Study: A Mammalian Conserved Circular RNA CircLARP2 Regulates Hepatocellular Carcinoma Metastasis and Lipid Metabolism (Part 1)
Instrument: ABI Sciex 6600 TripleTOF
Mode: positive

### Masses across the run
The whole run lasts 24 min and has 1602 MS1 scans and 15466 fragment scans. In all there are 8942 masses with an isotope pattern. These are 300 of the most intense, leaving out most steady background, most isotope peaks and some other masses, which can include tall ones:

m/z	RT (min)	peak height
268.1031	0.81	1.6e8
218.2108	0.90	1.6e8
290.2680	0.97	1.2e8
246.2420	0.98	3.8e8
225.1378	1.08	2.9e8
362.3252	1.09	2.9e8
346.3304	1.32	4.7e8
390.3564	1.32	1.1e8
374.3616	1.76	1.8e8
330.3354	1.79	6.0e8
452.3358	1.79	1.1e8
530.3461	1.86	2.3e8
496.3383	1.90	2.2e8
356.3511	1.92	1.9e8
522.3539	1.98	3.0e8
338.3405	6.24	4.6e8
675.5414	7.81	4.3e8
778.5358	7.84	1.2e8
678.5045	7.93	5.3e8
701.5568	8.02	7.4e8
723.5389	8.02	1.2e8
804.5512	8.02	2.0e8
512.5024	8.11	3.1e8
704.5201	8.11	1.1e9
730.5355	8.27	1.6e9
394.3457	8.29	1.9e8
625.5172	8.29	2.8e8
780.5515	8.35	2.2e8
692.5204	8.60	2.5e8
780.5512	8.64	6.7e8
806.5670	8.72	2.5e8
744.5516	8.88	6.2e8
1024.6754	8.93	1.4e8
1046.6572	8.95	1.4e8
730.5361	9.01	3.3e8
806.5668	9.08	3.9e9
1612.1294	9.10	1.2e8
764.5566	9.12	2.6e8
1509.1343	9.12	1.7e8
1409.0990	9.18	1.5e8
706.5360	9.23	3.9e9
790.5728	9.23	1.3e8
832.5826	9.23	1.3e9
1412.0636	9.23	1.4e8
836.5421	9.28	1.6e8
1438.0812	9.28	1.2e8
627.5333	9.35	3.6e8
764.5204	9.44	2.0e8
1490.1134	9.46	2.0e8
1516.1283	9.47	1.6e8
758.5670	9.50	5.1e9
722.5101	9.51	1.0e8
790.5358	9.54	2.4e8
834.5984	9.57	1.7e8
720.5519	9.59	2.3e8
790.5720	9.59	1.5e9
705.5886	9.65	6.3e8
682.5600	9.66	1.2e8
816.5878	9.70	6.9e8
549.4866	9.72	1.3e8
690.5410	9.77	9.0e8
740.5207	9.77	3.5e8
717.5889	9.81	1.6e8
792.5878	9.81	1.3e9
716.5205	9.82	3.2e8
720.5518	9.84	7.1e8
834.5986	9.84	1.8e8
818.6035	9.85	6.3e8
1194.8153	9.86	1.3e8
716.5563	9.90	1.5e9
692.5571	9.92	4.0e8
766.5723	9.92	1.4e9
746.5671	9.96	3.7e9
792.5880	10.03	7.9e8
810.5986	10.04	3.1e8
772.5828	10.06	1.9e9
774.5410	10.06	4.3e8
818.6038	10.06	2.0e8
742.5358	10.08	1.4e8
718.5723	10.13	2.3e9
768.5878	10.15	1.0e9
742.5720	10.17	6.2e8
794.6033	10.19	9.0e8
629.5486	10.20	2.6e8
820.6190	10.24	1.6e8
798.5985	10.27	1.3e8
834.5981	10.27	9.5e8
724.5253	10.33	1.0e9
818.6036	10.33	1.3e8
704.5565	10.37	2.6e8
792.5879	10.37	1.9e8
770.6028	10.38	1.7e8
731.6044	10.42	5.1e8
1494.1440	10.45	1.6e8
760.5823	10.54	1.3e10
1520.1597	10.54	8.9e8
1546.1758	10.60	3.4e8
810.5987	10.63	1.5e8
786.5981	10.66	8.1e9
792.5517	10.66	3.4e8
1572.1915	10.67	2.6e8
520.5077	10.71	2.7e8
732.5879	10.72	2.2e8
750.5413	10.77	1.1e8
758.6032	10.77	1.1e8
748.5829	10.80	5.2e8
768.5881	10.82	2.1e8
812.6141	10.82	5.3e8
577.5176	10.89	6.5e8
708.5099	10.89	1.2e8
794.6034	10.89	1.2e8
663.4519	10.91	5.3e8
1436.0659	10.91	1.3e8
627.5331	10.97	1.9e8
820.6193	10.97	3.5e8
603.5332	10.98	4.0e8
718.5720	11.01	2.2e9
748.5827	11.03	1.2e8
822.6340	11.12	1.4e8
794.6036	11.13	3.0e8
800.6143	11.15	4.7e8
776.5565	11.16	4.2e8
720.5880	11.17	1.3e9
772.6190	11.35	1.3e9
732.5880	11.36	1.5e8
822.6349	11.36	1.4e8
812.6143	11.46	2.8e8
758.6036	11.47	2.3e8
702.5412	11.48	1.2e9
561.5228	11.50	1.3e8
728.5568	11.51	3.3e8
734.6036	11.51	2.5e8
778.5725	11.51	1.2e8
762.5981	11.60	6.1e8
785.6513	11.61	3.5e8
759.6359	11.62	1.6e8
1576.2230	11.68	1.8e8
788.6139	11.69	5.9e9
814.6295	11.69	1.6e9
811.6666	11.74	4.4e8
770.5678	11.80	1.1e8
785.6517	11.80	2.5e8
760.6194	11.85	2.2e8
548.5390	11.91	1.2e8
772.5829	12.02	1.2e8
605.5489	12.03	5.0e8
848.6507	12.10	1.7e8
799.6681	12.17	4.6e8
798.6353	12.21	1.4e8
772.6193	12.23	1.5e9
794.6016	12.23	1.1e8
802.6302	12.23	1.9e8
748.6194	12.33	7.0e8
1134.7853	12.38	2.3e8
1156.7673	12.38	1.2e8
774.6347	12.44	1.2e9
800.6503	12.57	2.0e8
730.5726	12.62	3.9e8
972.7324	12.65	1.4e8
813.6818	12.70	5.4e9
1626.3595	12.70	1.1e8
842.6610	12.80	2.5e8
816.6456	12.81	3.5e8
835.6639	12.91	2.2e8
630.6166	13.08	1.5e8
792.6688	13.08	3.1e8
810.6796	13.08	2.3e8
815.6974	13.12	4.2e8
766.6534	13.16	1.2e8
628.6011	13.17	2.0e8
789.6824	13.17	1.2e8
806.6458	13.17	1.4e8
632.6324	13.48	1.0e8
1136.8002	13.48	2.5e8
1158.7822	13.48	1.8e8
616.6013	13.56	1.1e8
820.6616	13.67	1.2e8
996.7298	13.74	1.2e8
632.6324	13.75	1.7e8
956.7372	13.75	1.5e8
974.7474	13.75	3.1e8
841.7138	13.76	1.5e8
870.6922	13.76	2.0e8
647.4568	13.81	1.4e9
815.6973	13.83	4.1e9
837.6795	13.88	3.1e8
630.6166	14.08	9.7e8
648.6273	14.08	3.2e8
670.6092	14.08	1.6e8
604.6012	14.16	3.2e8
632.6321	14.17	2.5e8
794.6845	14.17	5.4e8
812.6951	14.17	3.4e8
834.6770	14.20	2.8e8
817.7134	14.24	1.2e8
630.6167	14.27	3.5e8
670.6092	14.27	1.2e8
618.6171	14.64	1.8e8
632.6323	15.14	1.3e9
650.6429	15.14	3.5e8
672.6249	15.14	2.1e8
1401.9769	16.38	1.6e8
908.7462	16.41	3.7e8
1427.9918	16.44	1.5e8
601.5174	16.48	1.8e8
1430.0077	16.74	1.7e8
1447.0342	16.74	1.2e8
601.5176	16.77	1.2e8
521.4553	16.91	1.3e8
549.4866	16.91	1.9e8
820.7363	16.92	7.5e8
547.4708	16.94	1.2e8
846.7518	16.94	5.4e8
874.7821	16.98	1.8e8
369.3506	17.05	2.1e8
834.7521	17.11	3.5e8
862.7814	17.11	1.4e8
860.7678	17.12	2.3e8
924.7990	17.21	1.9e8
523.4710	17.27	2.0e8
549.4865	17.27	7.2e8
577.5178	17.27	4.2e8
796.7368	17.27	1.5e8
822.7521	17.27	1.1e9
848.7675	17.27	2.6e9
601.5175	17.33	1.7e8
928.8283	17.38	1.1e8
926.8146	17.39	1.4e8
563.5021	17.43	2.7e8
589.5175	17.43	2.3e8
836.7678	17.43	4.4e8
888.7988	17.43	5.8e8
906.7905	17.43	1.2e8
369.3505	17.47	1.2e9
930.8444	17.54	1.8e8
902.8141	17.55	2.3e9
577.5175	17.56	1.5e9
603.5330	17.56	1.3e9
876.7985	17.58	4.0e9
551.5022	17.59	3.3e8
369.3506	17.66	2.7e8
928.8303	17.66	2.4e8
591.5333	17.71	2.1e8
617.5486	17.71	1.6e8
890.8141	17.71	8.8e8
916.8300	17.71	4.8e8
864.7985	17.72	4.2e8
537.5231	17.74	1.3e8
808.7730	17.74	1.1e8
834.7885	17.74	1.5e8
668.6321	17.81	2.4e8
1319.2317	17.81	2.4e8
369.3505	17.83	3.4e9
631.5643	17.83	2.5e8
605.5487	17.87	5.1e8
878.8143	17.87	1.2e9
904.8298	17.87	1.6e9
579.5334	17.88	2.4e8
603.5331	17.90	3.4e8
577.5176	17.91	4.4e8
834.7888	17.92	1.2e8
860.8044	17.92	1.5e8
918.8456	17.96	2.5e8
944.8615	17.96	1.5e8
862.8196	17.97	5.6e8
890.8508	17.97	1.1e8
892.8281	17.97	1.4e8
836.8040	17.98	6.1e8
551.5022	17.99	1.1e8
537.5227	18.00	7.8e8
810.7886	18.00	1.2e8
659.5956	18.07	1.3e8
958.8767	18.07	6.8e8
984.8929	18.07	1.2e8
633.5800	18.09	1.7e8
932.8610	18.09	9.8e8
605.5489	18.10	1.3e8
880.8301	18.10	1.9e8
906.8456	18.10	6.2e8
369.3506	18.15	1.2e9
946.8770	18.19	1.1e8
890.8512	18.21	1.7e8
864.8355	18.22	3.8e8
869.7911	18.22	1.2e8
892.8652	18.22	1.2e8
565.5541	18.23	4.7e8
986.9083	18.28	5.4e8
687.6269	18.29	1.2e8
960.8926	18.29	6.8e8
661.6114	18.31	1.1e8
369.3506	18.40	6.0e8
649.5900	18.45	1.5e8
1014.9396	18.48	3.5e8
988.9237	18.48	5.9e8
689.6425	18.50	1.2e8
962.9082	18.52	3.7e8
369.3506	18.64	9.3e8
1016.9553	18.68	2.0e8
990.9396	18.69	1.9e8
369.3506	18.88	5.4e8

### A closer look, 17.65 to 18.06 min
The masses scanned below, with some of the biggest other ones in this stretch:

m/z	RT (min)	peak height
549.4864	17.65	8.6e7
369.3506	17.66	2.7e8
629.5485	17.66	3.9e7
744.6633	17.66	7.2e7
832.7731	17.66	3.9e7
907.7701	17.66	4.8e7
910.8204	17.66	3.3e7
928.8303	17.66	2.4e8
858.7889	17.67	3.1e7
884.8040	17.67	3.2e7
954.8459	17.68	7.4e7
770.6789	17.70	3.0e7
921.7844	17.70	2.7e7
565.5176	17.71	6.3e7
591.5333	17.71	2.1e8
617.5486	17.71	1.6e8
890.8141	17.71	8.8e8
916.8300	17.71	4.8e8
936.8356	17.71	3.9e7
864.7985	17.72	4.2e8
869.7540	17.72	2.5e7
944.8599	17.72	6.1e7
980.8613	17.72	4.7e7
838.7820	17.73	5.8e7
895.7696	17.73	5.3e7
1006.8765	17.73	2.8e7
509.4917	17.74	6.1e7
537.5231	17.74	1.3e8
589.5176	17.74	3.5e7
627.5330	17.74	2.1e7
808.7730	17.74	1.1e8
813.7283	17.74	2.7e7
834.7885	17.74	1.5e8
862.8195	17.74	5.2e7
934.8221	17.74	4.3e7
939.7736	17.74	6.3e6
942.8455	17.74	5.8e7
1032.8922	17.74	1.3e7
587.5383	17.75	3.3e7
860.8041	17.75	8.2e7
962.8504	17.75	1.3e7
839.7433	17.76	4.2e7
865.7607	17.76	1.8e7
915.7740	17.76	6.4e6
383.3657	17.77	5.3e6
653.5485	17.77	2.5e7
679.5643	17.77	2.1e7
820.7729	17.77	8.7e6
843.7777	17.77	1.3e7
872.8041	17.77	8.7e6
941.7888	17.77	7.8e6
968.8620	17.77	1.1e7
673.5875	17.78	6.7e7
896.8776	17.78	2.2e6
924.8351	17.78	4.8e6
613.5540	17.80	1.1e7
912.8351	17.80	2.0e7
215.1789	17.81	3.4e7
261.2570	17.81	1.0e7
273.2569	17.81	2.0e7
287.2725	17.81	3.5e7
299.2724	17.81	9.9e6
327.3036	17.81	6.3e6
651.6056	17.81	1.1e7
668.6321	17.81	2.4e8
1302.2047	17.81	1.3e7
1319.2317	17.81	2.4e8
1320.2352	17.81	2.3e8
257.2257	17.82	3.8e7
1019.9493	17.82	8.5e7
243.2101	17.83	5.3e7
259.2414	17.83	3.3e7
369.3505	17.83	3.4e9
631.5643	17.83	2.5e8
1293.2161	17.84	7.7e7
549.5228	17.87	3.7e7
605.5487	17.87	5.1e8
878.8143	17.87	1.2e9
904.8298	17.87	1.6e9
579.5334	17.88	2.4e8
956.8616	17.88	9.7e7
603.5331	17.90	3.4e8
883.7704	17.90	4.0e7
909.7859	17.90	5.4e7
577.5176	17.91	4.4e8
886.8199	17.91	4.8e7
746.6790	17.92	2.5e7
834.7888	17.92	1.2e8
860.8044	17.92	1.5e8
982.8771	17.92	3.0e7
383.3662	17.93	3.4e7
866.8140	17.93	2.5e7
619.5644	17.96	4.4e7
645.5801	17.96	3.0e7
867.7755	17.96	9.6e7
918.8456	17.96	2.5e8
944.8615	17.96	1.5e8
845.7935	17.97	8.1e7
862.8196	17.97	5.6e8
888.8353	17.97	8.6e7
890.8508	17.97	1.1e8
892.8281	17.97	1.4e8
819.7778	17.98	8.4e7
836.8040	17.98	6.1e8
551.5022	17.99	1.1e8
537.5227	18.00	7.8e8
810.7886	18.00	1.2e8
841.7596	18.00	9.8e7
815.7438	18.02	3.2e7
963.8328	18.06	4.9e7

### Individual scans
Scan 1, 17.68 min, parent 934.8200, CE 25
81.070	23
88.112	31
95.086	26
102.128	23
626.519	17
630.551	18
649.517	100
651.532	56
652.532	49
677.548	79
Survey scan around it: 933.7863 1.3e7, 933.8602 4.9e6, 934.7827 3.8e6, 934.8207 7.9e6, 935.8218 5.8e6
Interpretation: Best ion formula, uncertain: C61H108NO5+. This scan alone may not settle the call.
Peaks:
  81.070 C6H9+
  95.086 C7H11+
  649.517 C43H69O4+
  652.532 C42H70NO4+

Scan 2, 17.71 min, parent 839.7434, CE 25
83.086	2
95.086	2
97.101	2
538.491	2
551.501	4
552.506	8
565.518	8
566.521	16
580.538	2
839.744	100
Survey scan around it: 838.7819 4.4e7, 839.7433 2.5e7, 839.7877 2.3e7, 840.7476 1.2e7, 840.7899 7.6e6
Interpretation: Composition C53H100NaO5+; not identified further. Another ion of the same compound would help confirm this.

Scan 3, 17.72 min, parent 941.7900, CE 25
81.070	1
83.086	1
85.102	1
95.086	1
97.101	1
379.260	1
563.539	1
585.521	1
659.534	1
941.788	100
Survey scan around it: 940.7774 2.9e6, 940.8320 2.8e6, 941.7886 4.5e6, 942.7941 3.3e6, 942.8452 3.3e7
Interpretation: Best ion formula, uncertain: C61H106NaO5+. Another ion of the same compound would help confirm this.
Peaks:
  81.070 C6H9+
  83.086 C6H11+
  85.102 C6H13+
  95.086 C7H11+
  97.101 C7H13+
  379.260 C24H36NaO2+
  585.521 C37H70NaO3+
  941.788 C61H106NaO5+ precursor

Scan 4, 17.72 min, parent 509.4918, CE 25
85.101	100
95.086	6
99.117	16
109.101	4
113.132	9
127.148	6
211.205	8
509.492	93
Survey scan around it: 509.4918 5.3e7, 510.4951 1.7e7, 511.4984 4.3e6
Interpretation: Best ion formula, uncertain: C33H65O3+.
Peaks:
  85.101 C6H13+
  95.086 C7H11+
  99.117 C7H15+
  109.101 C8H13+
  113.132 C8H17+
  127.148 C9H19+
  211.205 C14H27O+
  509.492 C33H65O3+ precursor

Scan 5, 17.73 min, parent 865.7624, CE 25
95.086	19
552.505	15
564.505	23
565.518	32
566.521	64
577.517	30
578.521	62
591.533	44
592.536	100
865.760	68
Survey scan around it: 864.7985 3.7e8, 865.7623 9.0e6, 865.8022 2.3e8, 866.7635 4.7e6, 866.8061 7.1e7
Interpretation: Best ion formula, uncertain: C55H102NaO5+. Another ion of the same compound would help confirm this. The spectrum may be mixed.

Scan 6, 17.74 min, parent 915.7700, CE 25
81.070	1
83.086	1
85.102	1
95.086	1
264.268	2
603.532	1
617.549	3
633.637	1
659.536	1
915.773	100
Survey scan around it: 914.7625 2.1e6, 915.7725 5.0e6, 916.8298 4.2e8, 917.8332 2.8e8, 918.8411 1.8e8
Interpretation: Fragments with one fitting formula: 95.086 C7H11+, 85.102 C6H13+, 83.086 C6H11+, 81.070 C6H9+. No formula scored well. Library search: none.

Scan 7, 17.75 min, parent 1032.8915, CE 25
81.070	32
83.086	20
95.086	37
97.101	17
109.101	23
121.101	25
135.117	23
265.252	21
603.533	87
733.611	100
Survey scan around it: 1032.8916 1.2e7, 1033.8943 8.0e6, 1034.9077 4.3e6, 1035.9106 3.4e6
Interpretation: Composition C67H118NO6+; not identified further. Likely class: Glycerolipids.
Peaks:
  81.070 C6H9+
  83.086 C6H11+
  95.086 C7H11+
  97.101 C7H13+
  109.101 C8H13+
  121.101 C9H13+
  135.117 C10H15+
  265.252 C18H33O+
  603.533 C39H71O4+

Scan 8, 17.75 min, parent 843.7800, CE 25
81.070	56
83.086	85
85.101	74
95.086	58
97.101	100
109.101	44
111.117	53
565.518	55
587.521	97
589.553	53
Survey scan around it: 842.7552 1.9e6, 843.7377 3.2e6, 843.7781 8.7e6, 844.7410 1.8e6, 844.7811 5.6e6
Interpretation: Comes out with scan 5, and together they fit one molecule, C55H102O5, as [M+Na]+ there and [M+H]+ here. Going by this scan only: Fragments with one fitting formula: 111.117 C8H15+, 109.101 C8H13+, 97.101 C7H13+, 95.086 C7H11+, 85.101 C6H13+, 83.086 C6H11+, 81.070 C6H9+. No formula scored well. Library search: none.

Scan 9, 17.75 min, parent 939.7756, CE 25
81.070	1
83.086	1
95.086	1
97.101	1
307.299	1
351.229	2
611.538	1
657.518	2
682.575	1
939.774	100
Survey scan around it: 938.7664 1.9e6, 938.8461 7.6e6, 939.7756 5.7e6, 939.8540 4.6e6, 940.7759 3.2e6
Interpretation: Best ion formula, uncertain: C61H104NaO5+.
Peaks:
  81.070 C6H9+
  83.086 C6H11+
  95.086 C7H11+
  97.101 C7H13+
  307.299 C21H39O+
  351.229 C22H32NaO2+
  611.538 C39H72NaO3+
  939.774 C61H104NaO5+ precursor

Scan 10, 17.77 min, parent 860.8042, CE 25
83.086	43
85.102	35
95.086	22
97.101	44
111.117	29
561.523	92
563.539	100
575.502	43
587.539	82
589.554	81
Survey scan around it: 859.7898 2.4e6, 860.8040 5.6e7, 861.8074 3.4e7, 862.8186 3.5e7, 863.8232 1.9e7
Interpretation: Comes out with scan 5, and together they fit one molecule, C55H102O5, as [M+Na]+ there and [M+NH4]+ here. So this ion is probably C55H106NO5+.
Peaks:
  83.086 C6H11+
  85.102 C6H13+
  95.086 C7H11+
  97.101 C7H13+
  111.117 C8H15+
  561.523 C37H69O3+
  563.539 C37H71O3+
  575.502 C37H67O4+
  587.539 C39H71O3+
  589.554 C39H73O3+

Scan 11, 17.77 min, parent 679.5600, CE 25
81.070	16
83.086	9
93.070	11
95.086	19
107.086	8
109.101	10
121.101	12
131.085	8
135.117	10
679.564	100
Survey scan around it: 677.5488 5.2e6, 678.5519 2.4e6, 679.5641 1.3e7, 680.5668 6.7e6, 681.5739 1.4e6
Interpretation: Fragments with one fitting formula: 135.117 C10H15+, 131.085 C10H11+, 121.101 C9H13+, 109.101 C8H13+, 107.086 C8H11+, 95.086 C7H11+, 93.070 C7H9+, 83.086 C6H11+, 81.070 C6H9+. No formula scored well. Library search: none.

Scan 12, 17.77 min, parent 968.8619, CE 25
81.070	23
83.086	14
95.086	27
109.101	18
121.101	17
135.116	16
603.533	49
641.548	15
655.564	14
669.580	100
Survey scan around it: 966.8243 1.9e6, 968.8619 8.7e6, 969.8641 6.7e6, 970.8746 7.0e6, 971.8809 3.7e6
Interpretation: triacylglycerol; TG 59:5; C62H110O6; [M+NH4]+.
Peaks:
  81.070 C6H9+
  83.086 C6H11+
  95.086 C7H11+
  109.101 C8H13+
  121.101 C9H13+
  135.116 C10H15+
  603.533 C39H71O4+
  655.564 C43H75O4+
  669.580 C44H77O4+

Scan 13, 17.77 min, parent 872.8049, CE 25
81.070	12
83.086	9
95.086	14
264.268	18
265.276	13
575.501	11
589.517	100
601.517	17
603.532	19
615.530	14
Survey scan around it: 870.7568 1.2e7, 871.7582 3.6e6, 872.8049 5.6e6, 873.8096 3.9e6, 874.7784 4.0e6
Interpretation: Best ion formula, uncertain: C56H106NO5+.

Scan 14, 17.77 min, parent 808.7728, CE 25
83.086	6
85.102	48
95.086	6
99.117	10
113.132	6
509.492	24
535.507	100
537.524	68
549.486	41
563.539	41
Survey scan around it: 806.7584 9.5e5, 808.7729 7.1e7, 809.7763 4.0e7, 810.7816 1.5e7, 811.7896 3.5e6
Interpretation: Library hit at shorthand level: TG O-48:1 | C51H98O5 | [M+NH4]+. Belongs to ether triacylglycerol.
Peaks:
  83.086 C6H11+
  85.102 C6H13+
  95.086 C7H11+
  99.117 C7H15+
  113.132 C8H17+
  509.492 C33H65O3+
  535.507 C35H67O3+
  537.524 C35H69O3+
  563.539 C37H71O3+

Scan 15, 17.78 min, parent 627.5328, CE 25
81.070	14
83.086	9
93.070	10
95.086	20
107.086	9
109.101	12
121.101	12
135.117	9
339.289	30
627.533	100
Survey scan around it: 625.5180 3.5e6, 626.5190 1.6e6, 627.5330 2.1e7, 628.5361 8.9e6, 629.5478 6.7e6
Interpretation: Composition C41H71O4+; not identified further. Likely class: Glycerolipids.
Peaks:
  81.070 C6H9+
  83.086 C6H11+
  93.070 C7H9+
  95.086 C7H11+
  107.086 C8H11+
  109.101 C8H13+
  121.101 C9H13+
  135.117 C10H15+
  339.289 C21H39O3+
  627.533 C41H71O4+ precursor

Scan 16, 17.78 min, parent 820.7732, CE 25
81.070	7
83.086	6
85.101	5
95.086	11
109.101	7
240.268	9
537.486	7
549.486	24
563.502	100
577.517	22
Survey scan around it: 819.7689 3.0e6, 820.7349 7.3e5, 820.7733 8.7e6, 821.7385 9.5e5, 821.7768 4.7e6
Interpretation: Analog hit: TG O-48:2 | [M+NH4]+ | delta +14.0157 | +CH2. Formula C52H98O5, [M+NH4]+. Reads as one more CH2 (methylated form or homolog). The scaffold is a hypothesis.
Peaks:
  81.070 C6H9+
  83.086 C6H11+
  85.101 C6H13+
  95.086 C7H11+
  109.101 C8H13+
  549.486 C35H65O4+
  563.502 C36H67O4+

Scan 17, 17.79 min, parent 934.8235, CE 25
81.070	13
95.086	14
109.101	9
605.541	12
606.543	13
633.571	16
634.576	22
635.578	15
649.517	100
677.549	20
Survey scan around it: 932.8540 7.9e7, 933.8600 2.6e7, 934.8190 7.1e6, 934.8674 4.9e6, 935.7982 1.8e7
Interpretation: Best ion formula, uncertain: C61H108NO5+. This scan alone may not settle the call.

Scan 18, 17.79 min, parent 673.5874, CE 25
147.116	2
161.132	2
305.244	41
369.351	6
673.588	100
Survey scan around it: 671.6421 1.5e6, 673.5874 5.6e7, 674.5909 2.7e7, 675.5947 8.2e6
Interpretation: Composition C45H78NaO2+; not identified further.

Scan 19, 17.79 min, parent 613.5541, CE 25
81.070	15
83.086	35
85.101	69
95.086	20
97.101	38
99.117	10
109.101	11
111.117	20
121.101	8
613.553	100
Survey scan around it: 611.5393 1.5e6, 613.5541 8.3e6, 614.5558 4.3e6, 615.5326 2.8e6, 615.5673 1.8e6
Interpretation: Composition C41H73O3+; not identified further. Another ion of the same compound would help confirm this.
Peaks:
  81.070 C6H9+
  83.086 C6H11+
  85.101 C6H13+
  95.086 C7H11+
  97.101 C7H13+
  99.117 C7H15+
  109.101 C8H13+
  111.117 C8H15+
  121.101 C9H13+
  613.553 C41H73O3+ precursor

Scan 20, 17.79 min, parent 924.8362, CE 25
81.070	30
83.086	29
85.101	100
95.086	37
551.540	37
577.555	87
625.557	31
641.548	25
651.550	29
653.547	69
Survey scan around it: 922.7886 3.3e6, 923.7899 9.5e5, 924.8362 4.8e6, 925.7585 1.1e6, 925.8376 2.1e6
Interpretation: Fragments with one fitting formula: 95.086 C7H11+, 85.101 C6H13+, 83.086 C6H11+, 81.070 C6H9+. No formula scored well. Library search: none. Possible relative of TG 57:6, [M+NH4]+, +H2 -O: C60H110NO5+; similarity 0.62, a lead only.

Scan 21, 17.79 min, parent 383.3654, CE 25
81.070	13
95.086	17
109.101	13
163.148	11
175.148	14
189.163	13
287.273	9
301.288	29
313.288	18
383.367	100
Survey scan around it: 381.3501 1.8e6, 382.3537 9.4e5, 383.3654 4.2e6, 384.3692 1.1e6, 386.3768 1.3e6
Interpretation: Composition C28H47+; not identified further. Likely class: Steroids and steroid derivatives.
Peaks:
  81.070 C6H9+
  95.086 C7H11+
  109.101 C8H13+
  163.148 C12H19+
  175.148 C13H19+
  189.163 C14H21+
  287.273 C21H35+
  313.288 C23H37+
  383.367 C28H47+ precursor

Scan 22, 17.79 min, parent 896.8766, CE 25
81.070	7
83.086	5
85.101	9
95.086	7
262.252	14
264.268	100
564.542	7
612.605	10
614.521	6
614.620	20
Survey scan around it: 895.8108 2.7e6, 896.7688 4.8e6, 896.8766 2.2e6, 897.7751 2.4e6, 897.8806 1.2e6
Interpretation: Fragments with one fitting formula: 95.086 C7H11+, 85.101 C6H13+, 83.086 C6H11+, 81.070 C6H9+. No formula scored well. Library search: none. The spectrum may be mixed.

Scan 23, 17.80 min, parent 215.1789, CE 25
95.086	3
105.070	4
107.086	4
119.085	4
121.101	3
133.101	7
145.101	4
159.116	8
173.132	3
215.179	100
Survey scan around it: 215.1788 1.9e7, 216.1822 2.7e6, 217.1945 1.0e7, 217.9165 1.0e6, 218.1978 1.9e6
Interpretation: Composition C16H23+; not identified further.
Peaks:
  95.086 C7H11+
  105.070 C8H9+
  107.086 C8H11+
  119.085 C9H11+
  121.101 C9H13+
  133.101 C10H13+
  145.101 C11H13+
  159.116 C12H15+
  173.132 C13H17+
  215.179 C16H23+ precursor

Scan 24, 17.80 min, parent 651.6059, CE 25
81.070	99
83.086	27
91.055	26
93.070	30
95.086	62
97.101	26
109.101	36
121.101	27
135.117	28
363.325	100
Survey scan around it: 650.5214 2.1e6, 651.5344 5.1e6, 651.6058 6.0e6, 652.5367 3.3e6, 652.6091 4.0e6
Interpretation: Tentatively the lipid CE 18:1 (C45H78O2, [M+H]+).
Peaks:
  81.070 C6H9+
  83.086 C6H11+
  91.055 C7H7+
  93.070 C7H9+
  95.086 C7H11+
  97.101 C7H13+
  109.101 C8H13+
  121.101 C9H13+
  135.117 C10H15+
  363.325 C24H43O2+

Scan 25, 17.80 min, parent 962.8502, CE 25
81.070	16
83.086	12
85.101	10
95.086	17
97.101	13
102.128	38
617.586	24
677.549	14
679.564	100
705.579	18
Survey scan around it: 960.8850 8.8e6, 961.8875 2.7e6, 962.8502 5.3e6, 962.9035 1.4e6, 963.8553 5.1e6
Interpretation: Fragments with one fitting formula: 102.128 C6H16N+, 97.101 C7H13+, 95.086 C7H11+, 85.101 C6H13+, 83.086 C6H11+, 81.070 C6H9+. No formula scored well. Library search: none.

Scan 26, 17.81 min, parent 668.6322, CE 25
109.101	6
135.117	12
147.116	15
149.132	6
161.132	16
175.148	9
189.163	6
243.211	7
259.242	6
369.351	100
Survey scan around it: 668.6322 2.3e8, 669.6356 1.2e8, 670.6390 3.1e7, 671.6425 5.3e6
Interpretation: Lipid: CE 18:1 (C45H78O2, [M+NH4]+).
Peaks:
  109.101 C8H13+
  135.117 C10H15+
  147.116 C11H15+
  149.132 C11H17+
  161.132 C12H17+
  175.148 C13H19+
  189.163 C14H21+
  243.211 C18H27+
  259.242 C19H31+
  369.351 C27H45+

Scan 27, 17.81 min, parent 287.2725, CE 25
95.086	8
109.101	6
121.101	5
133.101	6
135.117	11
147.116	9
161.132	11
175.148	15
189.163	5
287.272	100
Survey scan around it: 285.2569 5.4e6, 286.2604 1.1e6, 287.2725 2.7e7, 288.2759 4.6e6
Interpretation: Composition C21H35+; not identified further.
Peaks:
  95.086 C7H11+
  109.101 C8H13+
  121.101 C9H13+
  133.101 C10H13+
  135.117 C10H15+
  147.116 C11H15+
  161.132 C12H17+
  175.148 C13H19+
  189.163 C14H21+
  287.272 C21H35+ precursor

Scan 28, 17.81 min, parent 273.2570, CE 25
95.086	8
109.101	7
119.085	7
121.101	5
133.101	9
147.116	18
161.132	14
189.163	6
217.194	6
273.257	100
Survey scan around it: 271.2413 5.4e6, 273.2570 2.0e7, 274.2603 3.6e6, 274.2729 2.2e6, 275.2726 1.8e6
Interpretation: Composition C20H33+; not identified further.
Peaks:
  95.086 C7H11+
  109.101 C8H13+
  119.085 C9H11+
  121.101 C9H13+
  133.101 C10H13+
  147.116 C11H15+
  161.132 C12H17+
  189.163 C14H21+
  217.194 C16H25+
  273.257 C20H33+ precursor

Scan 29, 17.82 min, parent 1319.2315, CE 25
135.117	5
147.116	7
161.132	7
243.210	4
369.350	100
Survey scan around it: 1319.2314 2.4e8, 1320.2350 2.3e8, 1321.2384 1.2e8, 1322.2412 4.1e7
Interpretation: Appears at about the same time as scan 26, and together they fit one molecule, C45H78O2, as [M+NH4]+ there and [2M+NH4]+ here. The ion is then C90H160NO4+.

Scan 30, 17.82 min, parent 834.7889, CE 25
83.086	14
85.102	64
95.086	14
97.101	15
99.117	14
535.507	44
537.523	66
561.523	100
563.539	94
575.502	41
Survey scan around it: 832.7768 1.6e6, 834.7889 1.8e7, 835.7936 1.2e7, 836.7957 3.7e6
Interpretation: Likely formula C53H100O5 ([M+NH4]+, ion C53H104NO5+). Likely class: Glycerolipids.
Peaks:
  83.086 C6H11+
  85.102 C6H13+
  95.086 C7H11+
  97.101 C7H13+
  99.117 C7H15+
  535.507 C35H67O3+
  537.523 C35H69O3+
  561.523 C37H69O3+
  563.539 C37H71O3+

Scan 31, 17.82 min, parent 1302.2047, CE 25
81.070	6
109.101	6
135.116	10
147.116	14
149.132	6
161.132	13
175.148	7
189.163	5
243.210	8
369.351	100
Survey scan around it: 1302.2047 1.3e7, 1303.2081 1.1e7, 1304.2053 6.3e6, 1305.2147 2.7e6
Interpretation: Comes out with scan 26, and the two masses fit one molecule, C45H78O2, as [M+NH4]+ there and [2M+H]+ here. So this ion is probably C90H157O4+.
Peaks:
  81.070 C6H9+
  109.101 C8H13+
  135.116 C10H15+
  147.116 C11H15+
  149.132 C11H17+
  161.132 C12H17+
  175.148 C13H19+
  189.163 C14H21+
  243.210 C18H27+
  369.351 C27H45+

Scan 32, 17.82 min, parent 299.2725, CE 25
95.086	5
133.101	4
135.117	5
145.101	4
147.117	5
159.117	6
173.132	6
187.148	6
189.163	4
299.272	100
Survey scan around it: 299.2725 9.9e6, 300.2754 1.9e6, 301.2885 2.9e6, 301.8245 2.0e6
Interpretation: Composition C22H35+; not identified further.
Peaks:
  95.086 C7H11+
  133.101 C10H13+
  135.117 C10H15+
  145.101 C11H13+
  147.117 C11H15+
  159.117 C12H15+
  173.132 C13H17+
  187.148 C14H19+
  189.163 C14H21+
  299.272 C22H35+ precursor

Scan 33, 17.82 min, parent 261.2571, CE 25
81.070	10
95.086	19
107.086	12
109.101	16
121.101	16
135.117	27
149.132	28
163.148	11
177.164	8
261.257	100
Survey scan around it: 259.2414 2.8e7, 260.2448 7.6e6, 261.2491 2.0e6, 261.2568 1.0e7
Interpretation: Composition C19H33+; not identified further. Likely class: Unsaturated hydrocarbons.
Peaks:
  81.070 C6H9+
  95.086 C7H11+
  107.086 C8H11+
  109.101 C8H13+
  121.101 C9H13+
  135.117 C10H15+
  149.132 C11H17+
  163.148 C12H19+
  177.164 C13H21+
  261.257 C19H33+ precursor

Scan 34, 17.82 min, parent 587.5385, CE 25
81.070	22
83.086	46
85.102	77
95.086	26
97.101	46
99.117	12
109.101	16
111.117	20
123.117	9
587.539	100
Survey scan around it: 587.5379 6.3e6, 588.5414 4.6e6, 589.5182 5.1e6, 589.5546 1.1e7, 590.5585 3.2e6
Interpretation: Composition C39H71O3+; not identified further. Another ion of the same compound would help confirm this.
Peaks:
  81.070 C6H9+
  83.086 C6H11+
  85.102 C6H13+
  95.086 C7H11+
  97.101 C7H13+
  99.117 C7H15+
  109.101 C8H13+
  111.117 C8H15+
  123.117 C9H15+
  587.539 C39H71O3+ precursor

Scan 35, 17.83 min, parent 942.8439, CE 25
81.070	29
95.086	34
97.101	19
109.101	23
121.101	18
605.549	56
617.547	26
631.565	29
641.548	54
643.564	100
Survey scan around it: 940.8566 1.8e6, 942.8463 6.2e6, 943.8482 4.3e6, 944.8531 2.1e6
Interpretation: Level 3: TG 57:4 | C60H108O6 | [M+NH4]+.
Peaks:
  81.070 C6H9+
  95.086 C7H11+
  97.101 C7H13+
  109.101 C8H13+
  121.101 C9H13+
  605.549 C39H73O4+
  631.565 C41H75O4+
  643.564 C42H75O4+

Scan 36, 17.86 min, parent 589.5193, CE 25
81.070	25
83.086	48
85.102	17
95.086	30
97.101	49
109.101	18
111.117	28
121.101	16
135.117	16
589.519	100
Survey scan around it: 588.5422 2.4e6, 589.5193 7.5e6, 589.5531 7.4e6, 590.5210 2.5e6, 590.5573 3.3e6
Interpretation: Best ion formula, uncertain: C38H69O4+.
Peaks:
  81.070 C6H9+
  83.086 C6H11+
  85.102 C6H13+
  95.086 C7H11+
  97.101 C7H13+
  109.101 C8H13+
  111.117 C8H15+
  121.101 C9H13+
  135.117 C10H15+
  589.519 C38H69O4+ precursor

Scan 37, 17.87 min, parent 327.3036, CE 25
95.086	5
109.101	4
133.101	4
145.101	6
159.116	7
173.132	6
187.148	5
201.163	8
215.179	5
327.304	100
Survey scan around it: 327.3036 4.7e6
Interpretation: Best ion formula, uncertain: C24H39+.
Peaks:
  95.086 C7H11+
  109.101 C8H13+
  133.101 C10H13+
  145.101 C11H13+
  159.116 C12H15+
  173.132 C13H17+
  187.148 C14H19+
  201.163 C15H21+
  215.179 C16H23+
  327.304 C24H39+ precursor

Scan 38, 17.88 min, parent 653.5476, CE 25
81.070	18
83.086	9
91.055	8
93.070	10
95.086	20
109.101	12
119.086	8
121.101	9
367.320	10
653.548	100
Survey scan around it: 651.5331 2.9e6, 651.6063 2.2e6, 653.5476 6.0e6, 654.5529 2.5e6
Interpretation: Composition C41H74NaO4+; not identified further. Another ion of the same compound would help confirm this.
Peaks:
  81.070 C6H9+
  83.086 C6H11+
  91.055 C7H7+
  93.070 C7H9+
  95.086 C7H11+
  109.101 C8H13+
  119.086 C9H11+
  121.101 C9H13+
  367.320 C23H43O3+
  653.548 C41H74NaO4+ precursor

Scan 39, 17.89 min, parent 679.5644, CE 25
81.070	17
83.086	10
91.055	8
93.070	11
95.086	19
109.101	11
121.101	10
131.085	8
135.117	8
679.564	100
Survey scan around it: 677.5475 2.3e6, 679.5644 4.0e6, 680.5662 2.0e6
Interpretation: Likely formula C45H76O5 ([M+H-H2O]+, ion C45H75O4+).
Peaks:
  81.070 C6H9+
  83.086 C6H11+
  91.055 C7H7+
  93.070 C7H9+
  95.086 C7H11+
  109.101 C8H13+
  121.101 C9H13+
  131.085 C10H11+
  135.117 C10H15+
  679.564 C45H75O4+ precursor

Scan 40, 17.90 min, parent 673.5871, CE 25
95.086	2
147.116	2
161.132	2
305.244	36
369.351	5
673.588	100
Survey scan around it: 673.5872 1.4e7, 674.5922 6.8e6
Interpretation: Likely formula C45H78O2 ([M+Na]+, ion C45H78NaO2+). Likely class: Steroids and steroid derivatives.
Peaks:
  95.086 C7H11+
  147.116 C11H15+
  161.132 C12H17+
  305.244 C18H34NaO2+
  369.351 C27H45+
  673.588 C45H78NaO2+ precursor

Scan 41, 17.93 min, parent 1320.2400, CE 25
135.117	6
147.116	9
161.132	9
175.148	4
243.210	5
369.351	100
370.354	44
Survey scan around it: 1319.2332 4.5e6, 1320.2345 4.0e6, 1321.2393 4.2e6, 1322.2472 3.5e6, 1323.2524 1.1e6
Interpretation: Fragments with one fitting formula: 161.132 C12H17+, 147.116 C11H15+, 135.117 C10H15+. No formula scored well. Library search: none.

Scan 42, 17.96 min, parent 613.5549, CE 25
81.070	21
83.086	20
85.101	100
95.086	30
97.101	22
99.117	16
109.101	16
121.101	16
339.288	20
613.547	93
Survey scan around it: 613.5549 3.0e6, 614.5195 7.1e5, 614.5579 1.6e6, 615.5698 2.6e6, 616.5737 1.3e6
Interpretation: Ranked ion formulas (unconfirmed): C41H73O3+ 0.70. If right, neutral C41H72O3, [M+H]+. If C41H73O3+: assigned ions: 121.101 C9H13+, 109.101 C8H13+, 99.117 C7H15+, 97.101 C7H13+, 95.086 C7H11+, 85.101 C6H13+, 83.086 C6H11+, 81.070 C6H9+. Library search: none.

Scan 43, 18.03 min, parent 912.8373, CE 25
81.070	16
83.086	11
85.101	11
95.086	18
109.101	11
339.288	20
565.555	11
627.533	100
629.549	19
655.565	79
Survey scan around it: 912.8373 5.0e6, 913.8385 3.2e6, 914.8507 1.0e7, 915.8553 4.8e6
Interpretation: Best ion formula, uncertain: C59H110NO5+.
Peaks:
  81.070 C6H9+
  83.086 C6H11+
  85.101 C6H13+
  95.086 C7H11+
  109.101 C8H13+
  339.288 C21H39O3+
  565.555 C37H73O3+
  627.533 C41H71O4+
  629.549 C41H73O4+
  655.565 C43H75O4+

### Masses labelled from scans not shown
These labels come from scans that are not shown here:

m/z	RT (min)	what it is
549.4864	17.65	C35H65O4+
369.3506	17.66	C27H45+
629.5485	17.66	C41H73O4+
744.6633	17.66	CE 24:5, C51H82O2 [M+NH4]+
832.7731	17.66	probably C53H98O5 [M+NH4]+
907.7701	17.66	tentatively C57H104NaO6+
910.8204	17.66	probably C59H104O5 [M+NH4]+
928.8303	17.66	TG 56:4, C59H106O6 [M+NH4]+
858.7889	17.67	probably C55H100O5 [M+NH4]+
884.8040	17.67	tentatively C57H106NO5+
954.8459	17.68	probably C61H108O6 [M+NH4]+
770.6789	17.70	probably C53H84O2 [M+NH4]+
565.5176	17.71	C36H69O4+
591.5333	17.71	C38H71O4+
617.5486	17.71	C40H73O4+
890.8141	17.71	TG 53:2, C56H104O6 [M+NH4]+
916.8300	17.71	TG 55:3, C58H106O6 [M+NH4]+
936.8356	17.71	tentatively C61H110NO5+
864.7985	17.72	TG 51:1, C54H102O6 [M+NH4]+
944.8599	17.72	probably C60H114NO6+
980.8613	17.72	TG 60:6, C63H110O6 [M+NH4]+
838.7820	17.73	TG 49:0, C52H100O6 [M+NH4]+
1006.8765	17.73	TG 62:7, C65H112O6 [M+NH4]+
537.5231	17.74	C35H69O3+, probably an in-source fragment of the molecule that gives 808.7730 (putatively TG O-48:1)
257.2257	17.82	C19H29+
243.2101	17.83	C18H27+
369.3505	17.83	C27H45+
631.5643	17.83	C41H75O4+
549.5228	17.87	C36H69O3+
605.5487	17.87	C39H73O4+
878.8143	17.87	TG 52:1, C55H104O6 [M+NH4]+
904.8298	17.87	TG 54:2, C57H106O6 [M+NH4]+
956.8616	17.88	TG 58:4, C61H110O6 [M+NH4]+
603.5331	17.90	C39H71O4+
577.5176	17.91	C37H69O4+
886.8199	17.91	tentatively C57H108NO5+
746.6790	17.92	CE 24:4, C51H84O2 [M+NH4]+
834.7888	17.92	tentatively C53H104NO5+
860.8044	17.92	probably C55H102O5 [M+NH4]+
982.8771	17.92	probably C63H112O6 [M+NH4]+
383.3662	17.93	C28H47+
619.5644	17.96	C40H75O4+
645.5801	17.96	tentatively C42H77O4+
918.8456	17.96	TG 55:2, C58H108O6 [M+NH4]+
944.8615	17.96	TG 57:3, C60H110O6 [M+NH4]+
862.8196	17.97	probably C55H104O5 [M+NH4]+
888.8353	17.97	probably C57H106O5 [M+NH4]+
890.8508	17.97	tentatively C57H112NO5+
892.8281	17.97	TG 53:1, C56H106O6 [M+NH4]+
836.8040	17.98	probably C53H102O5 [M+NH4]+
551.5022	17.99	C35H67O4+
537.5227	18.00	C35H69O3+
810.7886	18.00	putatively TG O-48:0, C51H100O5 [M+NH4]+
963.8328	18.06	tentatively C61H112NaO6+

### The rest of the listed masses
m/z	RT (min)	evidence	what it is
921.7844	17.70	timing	probably [M+Na]+ of the molecule that gives 916.8300 (TG 55:3)
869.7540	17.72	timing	probably [M+Na]+ of the molecule that gives 864.7985 (TG 51:1)
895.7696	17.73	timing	probably [M+Na]+ of the molecule that gives 890.8141 (TG 53:2)
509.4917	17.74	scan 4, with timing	C33H65O3+, probably an in-source fragment of the molecule that gives 808.7730 (putatively TG O-48:1)
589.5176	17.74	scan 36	tentatively C38H69O4+
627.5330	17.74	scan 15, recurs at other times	C41H71O4+ (perhaps background, or a peak's tail)
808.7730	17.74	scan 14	putatively TG O-48:1, C51H98O5 [M+NH4]+
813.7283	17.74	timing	probably [M+Na]+ of the molecule that gives 808.7730 (putatively TG O-48:1)
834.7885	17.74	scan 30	probably C53H100O5 [M+NH4]+
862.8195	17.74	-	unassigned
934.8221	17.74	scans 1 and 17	tentatively C61H108NO5+
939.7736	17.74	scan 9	tentatively C61H104NaO5+
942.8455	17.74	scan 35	TG 57:4, C60H108O6 [M+NH4]+
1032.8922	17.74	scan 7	C67H118NO6+
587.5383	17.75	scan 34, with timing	C39H71O3+, probably an in-source fragment of the molecule that gives 860.8041 (tentatively C55H102O5)
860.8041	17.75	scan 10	tentatively C55H106NO5+, which with 843.7777, 865.7607 and 587.5383 fits [M+NH4]+ of C55H102O5
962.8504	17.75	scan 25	unassigned
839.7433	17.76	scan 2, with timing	probably [M+Na]+ of the molecule that gives 834.7885 (C53H100O5)
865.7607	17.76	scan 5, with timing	probably [M+Na]+ of the molecule that gives 860.8041 (tentatively C55H102O5)
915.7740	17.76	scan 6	unassigned
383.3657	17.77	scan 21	C28H47+
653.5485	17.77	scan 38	probably C41H74NaO4+
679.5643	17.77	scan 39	probably C45H76O5 [M+H-H2O]+
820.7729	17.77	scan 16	probably C52H98O5 [M+NH4]+
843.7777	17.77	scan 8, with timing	probably [M+H]+ of the molecule that gives 860.8041 (tentatively C55H102O5)
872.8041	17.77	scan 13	tentatively C56H106NO5+
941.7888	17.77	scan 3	tentatively C61H106NaO5+
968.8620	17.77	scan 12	TG 59:5, C62H110O6 [M+NH4]+
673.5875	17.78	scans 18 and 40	probably C45H78O2 [M+Na]+
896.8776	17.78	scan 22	unassigned
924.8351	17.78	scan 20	unassigned
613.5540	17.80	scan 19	probably C41H73O3+
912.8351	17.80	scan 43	tentatively C59H110NO5+
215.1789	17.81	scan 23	C16H23+
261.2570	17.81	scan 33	C19H33+
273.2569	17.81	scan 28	C20H33+
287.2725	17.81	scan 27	C21H35+
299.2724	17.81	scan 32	C22H35+
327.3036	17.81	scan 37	tentatively C24H39+
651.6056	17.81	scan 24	tentatively CE 18:1, C45H78O2 [M+H]+
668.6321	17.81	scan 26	CE 18:1, C45H78O2 [M+NH4]+
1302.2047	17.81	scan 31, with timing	probably [2M+H]+ of the molecule that gives 668.6321 (CE 18:1)
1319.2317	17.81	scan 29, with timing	probably [2M+NH4]+ of the molecule that gives 668.6321 (CE 18:1)
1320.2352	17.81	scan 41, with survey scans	probably an isotope peak of 1319.2317
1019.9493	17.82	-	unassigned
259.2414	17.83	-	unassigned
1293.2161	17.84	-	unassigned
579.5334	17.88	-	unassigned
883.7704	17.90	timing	probably [M+Na]+ of the molecule that gives 878.8143 (TG 52:1)
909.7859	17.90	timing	probably [M+Na]+ of the molecule that gives 904.8298 (TG 54:2)
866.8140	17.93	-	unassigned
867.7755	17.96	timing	probably [M+Na]+ of the molecule that gives 862.8196 (C55H104O5)
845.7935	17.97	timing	probably [M+H]+ of the molecule that gives 862.8196 (C55H104O5)
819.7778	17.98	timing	probably [M+H]+ of the molecule that gives 836.8040 (C53H102O5)
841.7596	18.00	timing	probably [M+Na]+ of the molecule that gives 836.8040 (C53H102O5)
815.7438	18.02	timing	probably [M+Na]+ of the molecule that gives 810.7886 (putatively TG O-48:0)

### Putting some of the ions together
- At 17.71 min, 2 masses probably come from one molecule, TG 53:2 (C56H104O6): 890.8141 [M+NH4]+ and 895.7696 [M+Na]+.
- At 17.71 min, 2 masses probably come from one molecule, TG 55:3 (C58H106O6): 916.8300 [M+NH4]+ and 921.7844 [M+Na]+.
- At 17.72 min, 2 masses probably come from one molecule, TG 51:1 (C54H102O6): 864.7985 [M+NH4]+ and 869.7540 [M+Na]+.
- At 17.74 min, 4 masses probably come from one molecule, putatively TG O-48:1 (C51H98O5): 808.7730 [M+NH4]+, 813.7283 [M+Na]+, 509.4917 fragment and 537.5231 fragment.
- At 17.74 min, 2 masses probably come from one molecule, C53H100O5: 834.7885 [M+NH4]+ and 839.7433 [M+Na]+.
- At 17.75 min, 4 masses probably come from one molecule, C55H102O5: 860.8041 [M+NH4]+, 843.7777 [M+H]+, 865.7607 [M+Na]+ and 587.5383 fragment.
- At 17.81 min, 3 masses probably come from one molecule, CE 18:1 (C45H78O2): 668.6321 [M+NH4]+, 1302.2047 [2M+H]+ and 1319.2317 [2M+NH4]+.
- At 17.87 min, 2 masses probably come from one molecule, TG 54:2 (C57H106O6): 904.8298 [M+NH4]+ and 909.7859 [M+Na]+.
- At 17.87 min, 2 masses probably come from one molecule, TG 52:1 (C55H104O6): 878.8143 [M+NH4]+ and 883.7704 [M+Na]+.
- At 17.97 min, 3 masses probably come from one molecule, C55H104O5: 862.8196 [M+NH4]+, 845.7935 [M+H]+ and 867.7755 [M+Na]+.
- At 17.98 min, 3 masses probably come from one molecule, C53H102O5: 836.8040 [M+NH4]+, 819.7778 [M+H]+ and 841.7596 [M+Na]+.
- At 18.00 min, 2 masses probably come from one molecule, putatively TG O-48:0 (C51H100O5): 810.7886 [M+NH4]+ and 815.7438 [M+Na]+.